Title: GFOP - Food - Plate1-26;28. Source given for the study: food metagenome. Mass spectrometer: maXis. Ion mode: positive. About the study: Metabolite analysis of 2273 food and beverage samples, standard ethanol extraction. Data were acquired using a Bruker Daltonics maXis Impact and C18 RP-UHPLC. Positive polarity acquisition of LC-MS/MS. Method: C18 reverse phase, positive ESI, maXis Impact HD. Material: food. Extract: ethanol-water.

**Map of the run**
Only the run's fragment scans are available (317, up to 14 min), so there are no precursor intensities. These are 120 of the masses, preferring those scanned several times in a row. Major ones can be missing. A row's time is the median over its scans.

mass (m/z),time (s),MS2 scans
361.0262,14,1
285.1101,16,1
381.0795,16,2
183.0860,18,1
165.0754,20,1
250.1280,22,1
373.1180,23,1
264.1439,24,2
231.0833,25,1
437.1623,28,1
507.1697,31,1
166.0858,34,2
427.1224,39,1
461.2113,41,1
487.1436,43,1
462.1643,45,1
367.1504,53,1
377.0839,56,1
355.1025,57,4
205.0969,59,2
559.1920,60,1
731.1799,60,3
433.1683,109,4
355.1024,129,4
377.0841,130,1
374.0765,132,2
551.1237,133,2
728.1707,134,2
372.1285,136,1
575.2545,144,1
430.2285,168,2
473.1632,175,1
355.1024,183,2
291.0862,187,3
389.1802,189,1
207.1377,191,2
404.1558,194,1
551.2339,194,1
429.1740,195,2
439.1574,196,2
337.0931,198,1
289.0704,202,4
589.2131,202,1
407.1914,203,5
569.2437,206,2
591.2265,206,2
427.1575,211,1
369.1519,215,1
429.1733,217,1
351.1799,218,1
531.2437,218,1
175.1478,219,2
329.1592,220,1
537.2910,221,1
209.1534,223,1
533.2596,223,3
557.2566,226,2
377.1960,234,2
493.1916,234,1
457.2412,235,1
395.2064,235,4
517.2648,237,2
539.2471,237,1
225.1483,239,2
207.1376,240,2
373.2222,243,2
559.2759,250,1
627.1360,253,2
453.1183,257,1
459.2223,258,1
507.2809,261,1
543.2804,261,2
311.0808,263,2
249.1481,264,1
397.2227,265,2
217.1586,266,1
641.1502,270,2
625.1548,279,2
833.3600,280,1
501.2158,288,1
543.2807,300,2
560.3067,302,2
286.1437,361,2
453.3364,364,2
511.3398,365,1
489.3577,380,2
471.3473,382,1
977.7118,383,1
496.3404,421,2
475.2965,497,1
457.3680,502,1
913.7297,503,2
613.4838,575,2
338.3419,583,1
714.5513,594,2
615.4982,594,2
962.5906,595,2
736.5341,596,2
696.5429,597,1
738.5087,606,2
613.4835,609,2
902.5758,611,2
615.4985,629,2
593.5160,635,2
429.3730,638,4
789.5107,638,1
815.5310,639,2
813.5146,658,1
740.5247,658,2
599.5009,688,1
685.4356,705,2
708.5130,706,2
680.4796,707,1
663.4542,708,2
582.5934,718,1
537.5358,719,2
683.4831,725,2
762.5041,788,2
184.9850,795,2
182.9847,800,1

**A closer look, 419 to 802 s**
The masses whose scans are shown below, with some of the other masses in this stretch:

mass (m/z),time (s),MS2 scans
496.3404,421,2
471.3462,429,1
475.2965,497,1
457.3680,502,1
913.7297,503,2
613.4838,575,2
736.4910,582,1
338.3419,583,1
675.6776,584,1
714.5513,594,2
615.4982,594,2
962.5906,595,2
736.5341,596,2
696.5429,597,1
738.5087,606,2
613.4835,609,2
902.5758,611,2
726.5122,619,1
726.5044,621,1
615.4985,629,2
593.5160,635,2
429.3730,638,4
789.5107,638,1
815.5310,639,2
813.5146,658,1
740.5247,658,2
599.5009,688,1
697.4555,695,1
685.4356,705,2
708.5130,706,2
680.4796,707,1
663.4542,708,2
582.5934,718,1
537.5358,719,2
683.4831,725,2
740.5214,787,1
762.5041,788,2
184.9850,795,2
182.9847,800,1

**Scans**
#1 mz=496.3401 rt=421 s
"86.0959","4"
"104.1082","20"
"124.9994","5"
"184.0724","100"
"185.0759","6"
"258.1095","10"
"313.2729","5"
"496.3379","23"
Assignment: [M+H]+ of LPC 16:0, C24H50NO7P (rule-based lipid annotation).
Assigned peaks: 496.3379 C24H51NO7P+ (precursor); 313.2729 C19H37O3+; 258.1095 C8H21NO6P+; 184.0724 C5H15NO4P+; 124.9994 C2H6O4P+; 86.0959 C5H12N+

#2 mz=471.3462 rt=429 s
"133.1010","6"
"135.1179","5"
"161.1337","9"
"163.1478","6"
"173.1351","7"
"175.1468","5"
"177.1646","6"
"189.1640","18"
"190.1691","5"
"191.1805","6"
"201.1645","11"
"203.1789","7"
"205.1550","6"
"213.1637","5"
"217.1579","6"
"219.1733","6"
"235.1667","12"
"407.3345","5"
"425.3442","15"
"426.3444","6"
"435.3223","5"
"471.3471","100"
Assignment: Ion formula C30H47O4+; adduct and structure open.

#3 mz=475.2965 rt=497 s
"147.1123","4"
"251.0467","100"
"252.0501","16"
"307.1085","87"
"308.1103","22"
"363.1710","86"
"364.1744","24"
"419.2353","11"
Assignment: C28H44O4P+; most likely C28H43O4P as [M+H]+. No structure assigned. Class: Organic phosphoric acids and derivatives.
Assigned peaks: 419.2353 C24H36O4P+ (C4H8 lost); 363.1710 C20H28O4P+; 307.1085 C16H20O4P+; 251.0467 C12H12O4P+

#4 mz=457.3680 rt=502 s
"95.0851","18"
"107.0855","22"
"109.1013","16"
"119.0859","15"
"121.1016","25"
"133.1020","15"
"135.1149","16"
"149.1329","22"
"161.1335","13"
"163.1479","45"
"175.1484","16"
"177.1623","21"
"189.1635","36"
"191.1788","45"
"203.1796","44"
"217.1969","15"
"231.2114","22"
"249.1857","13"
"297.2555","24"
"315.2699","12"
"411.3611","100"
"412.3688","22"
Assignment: C30H49O3+; most likely C30H48O3 as [M+H]+. No structure assigned. Class: Prenol lipids.
Assigned peaks: 412.3688 C29H48O+•; 411.3611 C29H47O+ (CH2O2 lost); 297.2555 C22H33+; 203.1796 C15H23+; 191.1788 C14H23+; 189.1635 C14H21+; 175.1484 C13H19+; 163.1479 C12H19+; 149.1329 C11H17+; 121.1016 C9H13+; 119.0859 C9H11+; 109.1013 C8H13+; 107.0855 C8H11+; 95.0851 C7H11+

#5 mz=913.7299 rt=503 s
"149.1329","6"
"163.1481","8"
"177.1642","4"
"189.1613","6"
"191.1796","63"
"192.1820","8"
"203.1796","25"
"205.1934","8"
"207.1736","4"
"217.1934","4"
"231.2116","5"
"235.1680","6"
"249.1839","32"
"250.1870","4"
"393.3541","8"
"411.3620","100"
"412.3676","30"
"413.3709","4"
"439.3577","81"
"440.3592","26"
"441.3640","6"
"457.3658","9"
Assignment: Elutes with scan 4, and together they fit one molecule, C30H48O3, as [M+H]+ there and [2M+H]+ here. The ion is then C60H97O6+.
Assigned peaks: 457.3658 C30H49O3+; 439.3577 C30H47O2+; 411.3620 C29H47O+; 249.1839 C16H25O2+; 235.1680 C15H23O2+; 203.1796 C15H23+; 191.1796 C14H23+; 163.1481 C12H19+; 149.1329 C11H17+

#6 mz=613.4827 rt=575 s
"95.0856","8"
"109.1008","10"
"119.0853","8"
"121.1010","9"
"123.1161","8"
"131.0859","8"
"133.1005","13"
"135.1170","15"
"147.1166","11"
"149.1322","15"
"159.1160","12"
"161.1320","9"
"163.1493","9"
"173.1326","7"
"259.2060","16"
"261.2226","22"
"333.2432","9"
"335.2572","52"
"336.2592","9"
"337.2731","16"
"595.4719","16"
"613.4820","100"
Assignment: C39H65O5+; most likely C39H64O5 as [M+H]+. No structure assigned. Class: Glycerolipids.
Assigned peaks: 613.4820 C39H65O5+ (precursor); 595.4719 C39H63O4+ (H2O lost); 337.2731 C21H37O3+; 335.2572 C21H35O3+; 333.2432 C21H33O3+; 259.2060 C18H27O+; 173.1326 C13H17+; 161.1320 C12H17+; 159.1160 C12H15+; 149.1322 C11H17+; 147.1166 C11H15+; 135.1170 C10H15+; 133.1005 C10H13+; 131.0859 C10H11+; 123.1161 C9H15+; 121.1010 C9H13+; 119.0853 C9H11+; 109.1008 C8H13+; 95.0856 C7H11+

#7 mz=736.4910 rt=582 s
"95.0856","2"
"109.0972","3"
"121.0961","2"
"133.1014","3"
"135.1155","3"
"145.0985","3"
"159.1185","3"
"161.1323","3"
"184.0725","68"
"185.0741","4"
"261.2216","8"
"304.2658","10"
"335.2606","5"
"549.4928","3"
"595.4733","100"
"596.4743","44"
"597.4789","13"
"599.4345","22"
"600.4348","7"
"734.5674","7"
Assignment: Ion formula C41H71NO8P+; adduct and structure open.
Assigned peaks: 600.4348 C33H63NO6P+; 599.4345 C40H57NO3+•; 595.4733 C39H63O4+; 261.2216 C18H29O+; 184.0725 C5H15NO4P+

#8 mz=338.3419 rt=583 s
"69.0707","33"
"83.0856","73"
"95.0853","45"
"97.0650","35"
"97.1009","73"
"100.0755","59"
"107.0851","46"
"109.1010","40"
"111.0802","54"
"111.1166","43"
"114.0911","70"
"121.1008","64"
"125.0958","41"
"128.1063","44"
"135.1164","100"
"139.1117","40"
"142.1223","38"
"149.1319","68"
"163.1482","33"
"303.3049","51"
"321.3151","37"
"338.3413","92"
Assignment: Ion formula C22H44NO+; adduct and structure open. Class: Fatty Acyls.
Assigned peaks: 338.3413 C22H44NO+ (precursor); 321.3151 C22H41O+ (NH3 lost); 303.3049 C22H39+ (H2O + NH3 lost); 163.1482 C12H19+; 149.1319 C11H17+; 142.1223 C8H16NO+; 139.1117 C9H15O+; 135.1164 C10H15+; 128.1063 C7H14NO+; 125.0958 C8H13O+; 121.1008 C9H13+; 114.0911 C6H12NO+; 111.1166 C8H15+; 111.0802 C7H11O+; 109.1010 C8H13+; 107.0851 C8H11+; 100.0755 C5H10NO+; 97.1009 C7H13+; 97.0650 C6H9O+; 95.0853 C7H11+; 83.0856 C6H11+; 69.0707 C5H9+

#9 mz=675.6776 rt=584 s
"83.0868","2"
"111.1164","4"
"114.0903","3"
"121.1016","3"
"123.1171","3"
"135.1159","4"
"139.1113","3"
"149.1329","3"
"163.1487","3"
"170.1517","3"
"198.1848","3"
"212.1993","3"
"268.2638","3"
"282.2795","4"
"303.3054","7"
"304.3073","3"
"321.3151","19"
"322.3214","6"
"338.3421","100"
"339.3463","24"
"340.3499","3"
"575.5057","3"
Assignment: Ion formula C44H87N2O2+; adduct and structure open. Class: Fatty Acyls.
Assigned peaks: 338.3421 C22H44NO+; 321.3151 C22H41O+; 303.3054 C22H39+; 282.2795 C18H36NO+; 135.1159 C10H15+

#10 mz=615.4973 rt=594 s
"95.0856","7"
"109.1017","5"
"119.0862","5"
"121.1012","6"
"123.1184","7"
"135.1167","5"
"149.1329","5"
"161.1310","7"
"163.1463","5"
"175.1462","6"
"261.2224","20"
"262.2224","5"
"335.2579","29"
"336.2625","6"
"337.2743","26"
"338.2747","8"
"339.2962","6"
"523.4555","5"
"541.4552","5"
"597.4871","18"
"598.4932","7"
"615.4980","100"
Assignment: C39H67O5+; most likely C39H66O5 as [M+H]+. No structure assigned. Class: Glycerolipids. This scan alone may not settle the call.
Assigned peaks: 615.4980 C39H67O5+ (precursor); 597.4871 C39H65O4+ (H2O lost); 337.2743 C21H37O3+; 335.2579 C21H35O3+; 149.1329 C11H17+; 135.1167 C10H15+; 121.1012 C9H13+; 119.0862 C9H11+; 109.1017 C8H13+; 95.0856 C7H11+

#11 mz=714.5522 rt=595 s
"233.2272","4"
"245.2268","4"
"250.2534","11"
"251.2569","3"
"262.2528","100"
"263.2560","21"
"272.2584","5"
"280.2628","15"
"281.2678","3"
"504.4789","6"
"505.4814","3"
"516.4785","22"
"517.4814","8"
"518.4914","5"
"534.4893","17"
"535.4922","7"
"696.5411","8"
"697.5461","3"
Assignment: A weak lead: HexCer 34:2;O3, C40H75NO9, [M+H]+.
Assigned peaks: 696.5411 C40H74NO8+ (H2O lost); 534.4893 C34H64NO3+; 518.4914 C34H64NO2+; 516.4785 C34H62NO2+; 504.4789 C33H62NO2+; 280.2628 C18H34NO+; 272.2584 C16H34NO2+; 262.2528 C18H32N+; 250.2534 C17H32N+

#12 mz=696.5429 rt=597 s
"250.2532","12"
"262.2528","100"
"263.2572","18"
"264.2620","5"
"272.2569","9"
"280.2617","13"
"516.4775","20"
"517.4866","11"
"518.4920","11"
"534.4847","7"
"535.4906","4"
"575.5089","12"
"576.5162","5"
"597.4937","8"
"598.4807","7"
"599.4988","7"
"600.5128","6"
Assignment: Comes out with scan 11, and together they fit one molecule, C40H75NO9, as [M+H]+ there and [M+H-H2O]+ here. The ion is then C40H74NO8+.
Assigned peaks: 598.4807 C38H64NO4+; 576.5162 C33H70NO6+; 534.4847 C34H64NO3+; 518.4920 C34H64NO2+; 517.4866 C34H63NO2+•; 516.4775 C34H62NO2+; 280.2617 C18H34NO+; 272.2569 C16H34NO2+; 262.2528 C18H32N+; 250.2532 C17H32N+

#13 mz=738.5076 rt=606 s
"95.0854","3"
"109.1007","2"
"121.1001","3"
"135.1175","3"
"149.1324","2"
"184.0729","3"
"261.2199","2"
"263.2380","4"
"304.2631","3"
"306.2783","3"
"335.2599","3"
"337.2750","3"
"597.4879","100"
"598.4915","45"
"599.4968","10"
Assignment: Lipid: PE 36:5 (C41H72NO8P, [M+H]+).
Assigned peaks: 597.4879 C39H65O4+

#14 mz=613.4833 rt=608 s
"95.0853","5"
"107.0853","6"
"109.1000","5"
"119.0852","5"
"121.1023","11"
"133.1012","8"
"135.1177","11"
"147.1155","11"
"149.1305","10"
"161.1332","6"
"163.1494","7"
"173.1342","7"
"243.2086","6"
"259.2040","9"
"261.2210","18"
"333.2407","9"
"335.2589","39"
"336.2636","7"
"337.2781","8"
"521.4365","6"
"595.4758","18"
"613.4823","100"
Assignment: C39H65O5+; most likely C39H64O5 as [M+H]+. No structure assigned.
Assigned peaks: 613.4823 C39H65O5+ (precursor); 521.4365 C36H57O2+ (C3H8O3 lost); 335.2589 C21H35O3+; 333.2407 C21H33O3+; 261.2210 C18H29O+; 259.2040 C18H27O+; 133.1012 C10H13+; 119.0852 C9H11+; 109.1000 C8H13+; 107.0853 C8H11+; 95.0853 C7H11+

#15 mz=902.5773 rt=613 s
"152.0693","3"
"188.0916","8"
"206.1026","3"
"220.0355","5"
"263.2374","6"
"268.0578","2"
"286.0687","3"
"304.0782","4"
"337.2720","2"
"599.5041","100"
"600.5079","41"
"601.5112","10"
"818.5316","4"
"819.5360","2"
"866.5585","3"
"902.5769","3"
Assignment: C47H85NO13P+; most likely C47H84NO13P as [M+H]+. No structure assigned. Class: Glycerophospholipids.
Assigned peaks: 902.5769 C47H85NO13P+ (precursor); 818.5316 C46H77NO9P+; 599.5041 C39H67O4+; 304.0782 C8H19NO9P+; 263.2374 C18H31O+; 220.0355 C7H11NO5P+; 188.0916 C8H14NO4+
Chance of each structure for C47H84NO13P [M+H]+: CCCCCC=CCC=CCCCCCCCC(=O)OCC(COP(=O)(O)OCCNCC1(O)OCC(O)C(O)C1O)OC(=O)CCCCCCCC=CCC=CCCCCC (in silico) (0.22); other (0.78)

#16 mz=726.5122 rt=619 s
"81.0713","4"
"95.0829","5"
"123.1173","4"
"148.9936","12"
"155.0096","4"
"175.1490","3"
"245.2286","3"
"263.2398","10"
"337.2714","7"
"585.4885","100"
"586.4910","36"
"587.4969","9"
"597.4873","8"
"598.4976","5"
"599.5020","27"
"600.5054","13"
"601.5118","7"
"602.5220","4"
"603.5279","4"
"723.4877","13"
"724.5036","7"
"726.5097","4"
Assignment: Likely CCCCCC=CCC=CCCCCCCCC(=O)OCC(COP(=O)(O)OCC)OC(=O)CCCCCCCC=CCC=CCCCCC or a close isomer (C41H73O8P, [M+H]+). The selected precursor is its M+1 isotope peak.

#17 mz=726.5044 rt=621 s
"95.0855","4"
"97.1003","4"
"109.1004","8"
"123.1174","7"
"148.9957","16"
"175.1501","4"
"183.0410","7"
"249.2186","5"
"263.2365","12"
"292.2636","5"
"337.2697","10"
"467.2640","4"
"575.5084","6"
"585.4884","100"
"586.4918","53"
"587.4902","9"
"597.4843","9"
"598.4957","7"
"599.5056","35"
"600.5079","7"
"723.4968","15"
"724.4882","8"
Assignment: PE 35:4, C40H72NO8P, [M+H]+; phosphatidylethanolamine by its class-specific fragments.
Assigned peaks: 598.4957 C35H69NO4P+; 586.4918 C34H69NO4P+; 585.4884 C38H65O4+; 292.2636 C19H34NO+; 263.2365 C18H31O+; 183.0410 C5H12O5P+; 123.1174 C9H15+; 109.1004 C8H13+; 97.1003 C7H13+; 95.0855 C7H11+

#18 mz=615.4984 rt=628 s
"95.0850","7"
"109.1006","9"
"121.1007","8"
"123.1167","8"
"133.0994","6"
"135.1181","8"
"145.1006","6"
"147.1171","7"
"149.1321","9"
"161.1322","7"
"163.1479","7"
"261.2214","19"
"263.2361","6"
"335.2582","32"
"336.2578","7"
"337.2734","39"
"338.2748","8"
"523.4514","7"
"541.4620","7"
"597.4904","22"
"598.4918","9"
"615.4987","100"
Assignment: Best ion formula, uncertain: C39H67O5+.
Assigned peaks: 615.4987 C39H67O5+ (precursor); 541.4620 C36H61O3+ (C3H6O2 lost); 523.4514 C36H59O2+ (C3H8O3 lost); 337.2734 C21H37O3+; 335.2582 C21H35O3+; 263.2361 C18H31O+; 261.2214 C18H29O+; 163.1479 C12H19+; 161.1322 C12H17+; 149.1321 C11H17+; 147.1171 C11H15+; 145.1006 C11H13+; 123.1167 C9H15+; 121.1007 C9H13+; 109.1006 C8H13+; 95.0850 C7H11+

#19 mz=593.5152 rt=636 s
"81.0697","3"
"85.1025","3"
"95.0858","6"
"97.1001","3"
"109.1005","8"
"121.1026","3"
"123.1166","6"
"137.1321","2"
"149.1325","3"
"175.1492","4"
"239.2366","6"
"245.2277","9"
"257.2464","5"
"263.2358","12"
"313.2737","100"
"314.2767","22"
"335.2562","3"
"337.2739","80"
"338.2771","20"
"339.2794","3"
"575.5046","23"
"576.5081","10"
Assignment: Best ion formula, uncertain: C37H69O5+.
Assigned peaks: 575.5046 C37H67O4+ (H2O lost); 337.2739 C21H37O3+; 313.2737 C19H37O3+; 263.2358 C18H31O+; 257.2464 C16H33O2+; 239.2366 C16H31O+; 123.1166 C9H15+; 109.1005 C8H13+; 95.0858 C7H11+

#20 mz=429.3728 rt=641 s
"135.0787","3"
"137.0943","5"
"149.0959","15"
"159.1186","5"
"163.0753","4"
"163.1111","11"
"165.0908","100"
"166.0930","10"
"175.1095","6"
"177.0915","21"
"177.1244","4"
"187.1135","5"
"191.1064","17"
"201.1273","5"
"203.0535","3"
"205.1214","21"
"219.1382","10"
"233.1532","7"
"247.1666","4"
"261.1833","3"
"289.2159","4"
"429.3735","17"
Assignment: C29H49O2+; most likely C29H48O2 as [M+H]+. No structure assigned.
Assigned peaks: 429.3735 C29H49O2+ (precursor); 289.2159 C19H29O2+; 233.1532 C15H21O2+; 219.1382 C14H19O2+; 205.1214 C13H17O2+; 201.1273 C14H17O+; 191.1064 C12H15O2+; 177.0915 C11H13O2+; 165.0908 C10H13O2+; 163.1111 C11H15O+; 163.0753 C10H11O2+; 149.0959 C10H13O+

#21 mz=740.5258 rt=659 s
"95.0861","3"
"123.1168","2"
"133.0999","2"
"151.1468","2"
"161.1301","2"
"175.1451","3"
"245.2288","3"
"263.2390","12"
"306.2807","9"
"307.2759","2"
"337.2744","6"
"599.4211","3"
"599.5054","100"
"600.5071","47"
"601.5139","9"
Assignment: Level 3: PE 36:4 | C41H74NO8P | [M+H]+. Only the total of carbons and double bonds is known.
Assigned peaks: 337.2744 C21H37O3+

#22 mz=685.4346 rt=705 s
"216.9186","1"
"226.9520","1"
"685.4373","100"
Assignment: Ion formula C42H63NaO4P+; adduct and structure open. This ion alone may not settle the call.

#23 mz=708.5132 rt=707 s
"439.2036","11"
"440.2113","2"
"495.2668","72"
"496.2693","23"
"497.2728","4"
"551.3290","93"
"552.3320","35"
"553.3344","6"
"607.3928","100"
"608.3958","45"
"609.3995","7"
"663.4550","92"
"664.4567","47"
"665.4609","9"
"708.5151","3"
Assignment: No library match. Ranked ion formulas (unconfirmed): C51H66NO+, score 0.14. Losses from the precursor: C2H7N to 663.4550.

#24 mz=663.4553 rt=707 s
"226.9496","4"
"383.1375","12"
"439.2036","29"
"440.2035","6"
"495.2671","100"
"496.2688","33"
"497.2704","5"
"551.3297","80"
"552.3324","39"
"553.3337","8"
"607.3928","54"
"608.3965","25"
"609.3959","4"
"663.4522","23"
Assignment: C42H63O4P, seen as [M+H]+. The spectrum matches Tris(2,4-di-tert-butylphenyl)phosphate, CC(C)(C)c1cc(C(C)(C)C)ccc1OP(=O)(Oc1ccc(C(C)(C)C)cc1C(C)(C)C)Oc1ccc(C(C)(C)C)cc1C(C)(C)C (MSI level 2). Belongs to Organic acids and derivatives > Organic phosphoric acids and derivatives.
Assigned peaks: 663.4522 C42H64O4P+ (precursor); 607.3928 C38H56O4P+ (C4H8 lost); 551.3297 C34H48O4P+; 495.2671 C30H40O4P+; 439.2036 C26H32O4P+

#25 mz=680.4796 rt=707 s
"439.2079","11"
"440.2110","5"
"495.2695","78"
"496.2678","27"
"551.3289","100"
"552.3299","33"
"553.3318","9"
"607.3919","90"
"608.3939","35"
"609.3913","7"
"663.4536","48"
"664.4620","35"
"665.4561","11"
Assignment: Appears at about the same time as scan 24, and the two masses fit one molecule, C42H63O4P, as [M+H]+ there and [M+NH4]+ here. Likely Tris(2,4-di-tert-butylphenyl)phosphate, CC(C)(C)c1ccc(OP(=O)(Oc2ccc(C(C)(C)C)cc2C(C)(C)C)Oc2ccc(C(C)(C)C)cc2C(C)(C)C)c(C(C)(C)C)c1 (C42H63O4P, [M+NH4]+). Class: Organic phosphoric acids and derivatives.
Assigned peaks: 664.4620 C42H65O4P+•; 663.4536 C42H64O4P+ (NH3 lost); 607.3919 C38H56O4P+ (C4H11N lost); 551.3289 C34H48O4P+
Chance of each structure for C42H63O4P [M+NH4]+: Tris(2,4-di-tert-butylphenyl)phosphate, CC(C)(C)c1ccc(OP(=O)(Oc2ccc(C(C)(C)C)cc2C(C)(C)C)Oc2ccc(C(C)(C)C)cc2C(C)(C)C)c(C(C)(C)C)c1 (0.80); other (0.20)

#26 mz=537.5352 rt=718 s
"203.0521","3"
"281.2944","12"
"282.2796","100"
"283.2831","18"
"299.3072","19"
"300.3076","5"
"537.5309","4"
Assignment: [M+H]+ of C34H68N2O2; a weak lead is N-[2-(hexadecanoylamino)ethyl]hexadecanamide, CCCCCCCCCCCCCCCC(=O)NCCNC(=O)CCCCCCCCCCCCCCC or something close to it. Class: Fatty Acyls.
Assigned peaks: 537.5309 C34H69N2O2+ (precursor); 282.2796 C18H36NO+; 281.2944 C18H37N2+

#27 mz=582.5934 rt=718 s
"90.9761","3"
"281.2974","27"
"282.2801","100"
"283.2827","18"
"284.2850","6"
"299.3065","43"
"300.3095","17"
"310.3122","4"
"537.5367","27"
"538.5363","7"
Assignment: Best ion formula, uncertain: C36H76N3O2+. This scan alone may not settle the call.

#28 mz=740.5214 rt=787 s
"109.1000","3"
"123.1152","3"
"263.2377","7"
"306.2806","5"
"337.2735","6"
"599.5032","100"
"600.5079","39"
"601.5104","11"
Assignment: Lipid: PE 36:4 (C41H74NO8P, [M+H]+). Sum composition; the individual chains are not resolved.
Assigned peaks: 599.5032 C39H67O4+; 337.2735 C21H37O3+; 263.2377 C18H31O+

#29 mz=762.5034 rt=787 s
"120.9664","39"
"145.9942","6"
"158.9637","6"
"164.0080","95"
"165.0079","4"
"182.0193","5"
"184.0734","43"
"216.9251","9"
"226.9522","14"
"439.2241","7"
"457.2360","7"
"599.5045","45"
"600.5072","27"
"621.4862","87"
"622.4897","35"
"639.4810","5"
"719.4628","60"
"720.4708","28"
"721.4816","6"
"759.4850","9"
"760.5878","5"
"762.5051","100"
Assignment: Comes out with scan 28, and together they fit one molecule, C41H74NO8P, as [M+H]+ there and [M+Na]+ here. So this ion is probably C41H74NNaO8P+.
Assigned peaks: 762.5051 C41H74NNaO8P+ (precursor); 721.4816 C41H70O8P+; 720.4708 C39H70NaO8P+•; 719.4628 C39H69NaO8P+ (C2H5N lost); 599.5045 C39H67O4+; 457.2360 C23H38O7P+; 439.2241 C23H36O6P+; 182.0193 C2H10NNaO5P+; 164.0080 C2H8NNaO4P+

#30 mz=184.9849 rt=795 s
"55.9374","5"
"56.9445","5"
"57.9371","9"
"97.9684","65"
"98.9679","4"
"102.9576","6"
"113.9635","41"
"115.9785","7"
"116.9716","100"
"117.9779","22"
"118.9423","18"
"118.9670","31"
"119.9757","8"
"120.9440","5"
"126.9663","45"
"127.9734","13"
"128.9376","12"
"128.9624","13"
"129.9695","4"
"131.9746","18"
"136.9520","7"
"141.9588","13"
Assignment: Reads as inorganic or metal-containing ion.

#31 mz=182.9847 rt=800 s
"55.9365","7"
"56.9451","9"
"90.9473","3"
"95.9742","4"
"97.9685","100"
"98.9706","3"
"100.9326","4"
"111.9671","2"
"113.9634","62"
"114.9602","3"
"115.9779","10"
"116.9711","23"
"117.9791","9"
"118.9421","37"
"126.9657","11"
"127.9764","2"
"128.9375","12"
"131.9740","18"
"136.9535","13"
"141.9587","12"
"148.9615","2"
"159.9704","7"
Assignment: Reads as inorganic or metal-containing ion.

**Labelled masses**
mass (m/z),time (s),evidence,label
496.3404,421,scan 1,"LPC 16:0, C24H50NO7P [M+H]+"
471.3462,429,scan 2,probably C30H47O4+
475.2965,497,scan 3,probably C28H43O4P [M+H]+
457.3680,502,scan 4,probably C30H48O3 [M+H]+
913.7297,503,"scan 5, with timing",probably [2M+H]+ of the molecule that gives 457.3680 (C30H48O3)
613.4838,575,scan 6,probably C39H64O5 [M+H]+
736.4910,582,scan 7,C41H71NO8P+
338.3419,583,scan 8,C22H44NO+
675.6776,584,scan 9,C44H87N2O2+
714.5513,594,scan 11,"tentatively HexCer 34:2;O3, C40H75NO9 [M+H]+"
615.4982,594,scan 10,probably C39H66O5 [M+H]+
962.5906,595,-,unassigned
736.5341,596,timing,probably [M+Na]+ of the molecule that gives 714.5513 (tentatively HexCer 34:2;O3)
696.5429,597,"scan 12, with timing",probably [M+H-H2O]+ of the molecule that gives 714.5513 (tentatively HexCer 34:2;O3)
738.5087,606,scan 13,"PE 36:5, C41H72NO8P [M+H]+"
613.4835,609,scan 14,probably C39H64O5 [M+H]+
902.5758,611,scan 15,probably C47H84NO13P [M+H]+
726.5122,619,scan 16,perhaps an isotope peak of C41H74O8P+
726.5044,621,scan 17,"PE 35:4, C40H72NO8P [M+H]+"
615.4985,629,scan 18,tentatively C39H67O5+
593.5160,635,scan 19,tentatively C37H69O5+
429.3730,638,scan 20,probably C29H48O2 [M+H]+
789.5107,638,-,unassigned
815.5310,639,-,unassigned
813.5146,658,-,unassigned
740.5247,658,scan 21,"PE 36:4, C41H74NO8P [M+H]+"
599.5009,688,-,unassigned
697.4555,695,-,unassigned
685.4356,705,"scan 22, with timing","probably [M+Na]+ of the molecule that gives 663.4542 (putatively Tris(2,4-di-tert-butylphenyl)phosphate), usually a lab contaminant"
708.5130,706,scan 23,unassigned
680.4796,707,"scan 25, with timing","probably [M+NH4]+ of the molecule that gives 663.4542 (putatively Tris(2,4-di-tert-butylphenyl)phosphate), usually a lab contaminant"
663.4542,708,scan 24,"putatively Tris(2,4-di-tert-butylphenyl)phosphate, C42H63O4P [M+H]+, usually a lab contaminant"
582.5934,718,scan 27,tentatively C36H76N3O2+
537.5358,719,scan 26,"tentatively N-[2-(hexadecanoylamino)ethyl]hexadecanamide or an isomer, C34H68N2O2 [M+H]+, usually a lab contaminant"
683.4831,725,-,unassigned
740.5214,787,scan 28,"PE 36:4, C41H74NO8P [M+H]+"
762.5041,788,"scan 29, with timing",probably [M+Na]+ of the molecule that gives 740.5214 (PE 36:4)
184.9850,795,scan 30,probably an inorganic or metal-containing ion
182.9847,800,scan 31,probably an inorganic or metal-containing ion

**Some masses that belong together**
- At 502 s, 2 masses probably come from one molecule, C30H48O3: 457.3680 [M+H]+ and 913.7297 [2M+H]+.
- At 594 s, 3 masses probably come from one molecule, tentatively HexCer 34:2;O3 (C40H75NO9): 714.5513 [M+H]+, 736.5341 [M+Na]+ and 696.5429 [M+H-H2O]+.
- At 708 s, 3 masses probably come from one molecule, putatively Tris(2,4-di-tert-butylphenyl)phosphate (C42H63O4P), usually a lab contaminant: 663.4542 [M+H]+, 685.4356 [M+Na]+ and 680.4796 [M+NH4]+.
- At 787 s, 2 masses probably come from one molecule, PE 36:4 (C41H74NO8P): 740.5214 [M+H]+ and 762.5041 [M+Na]+.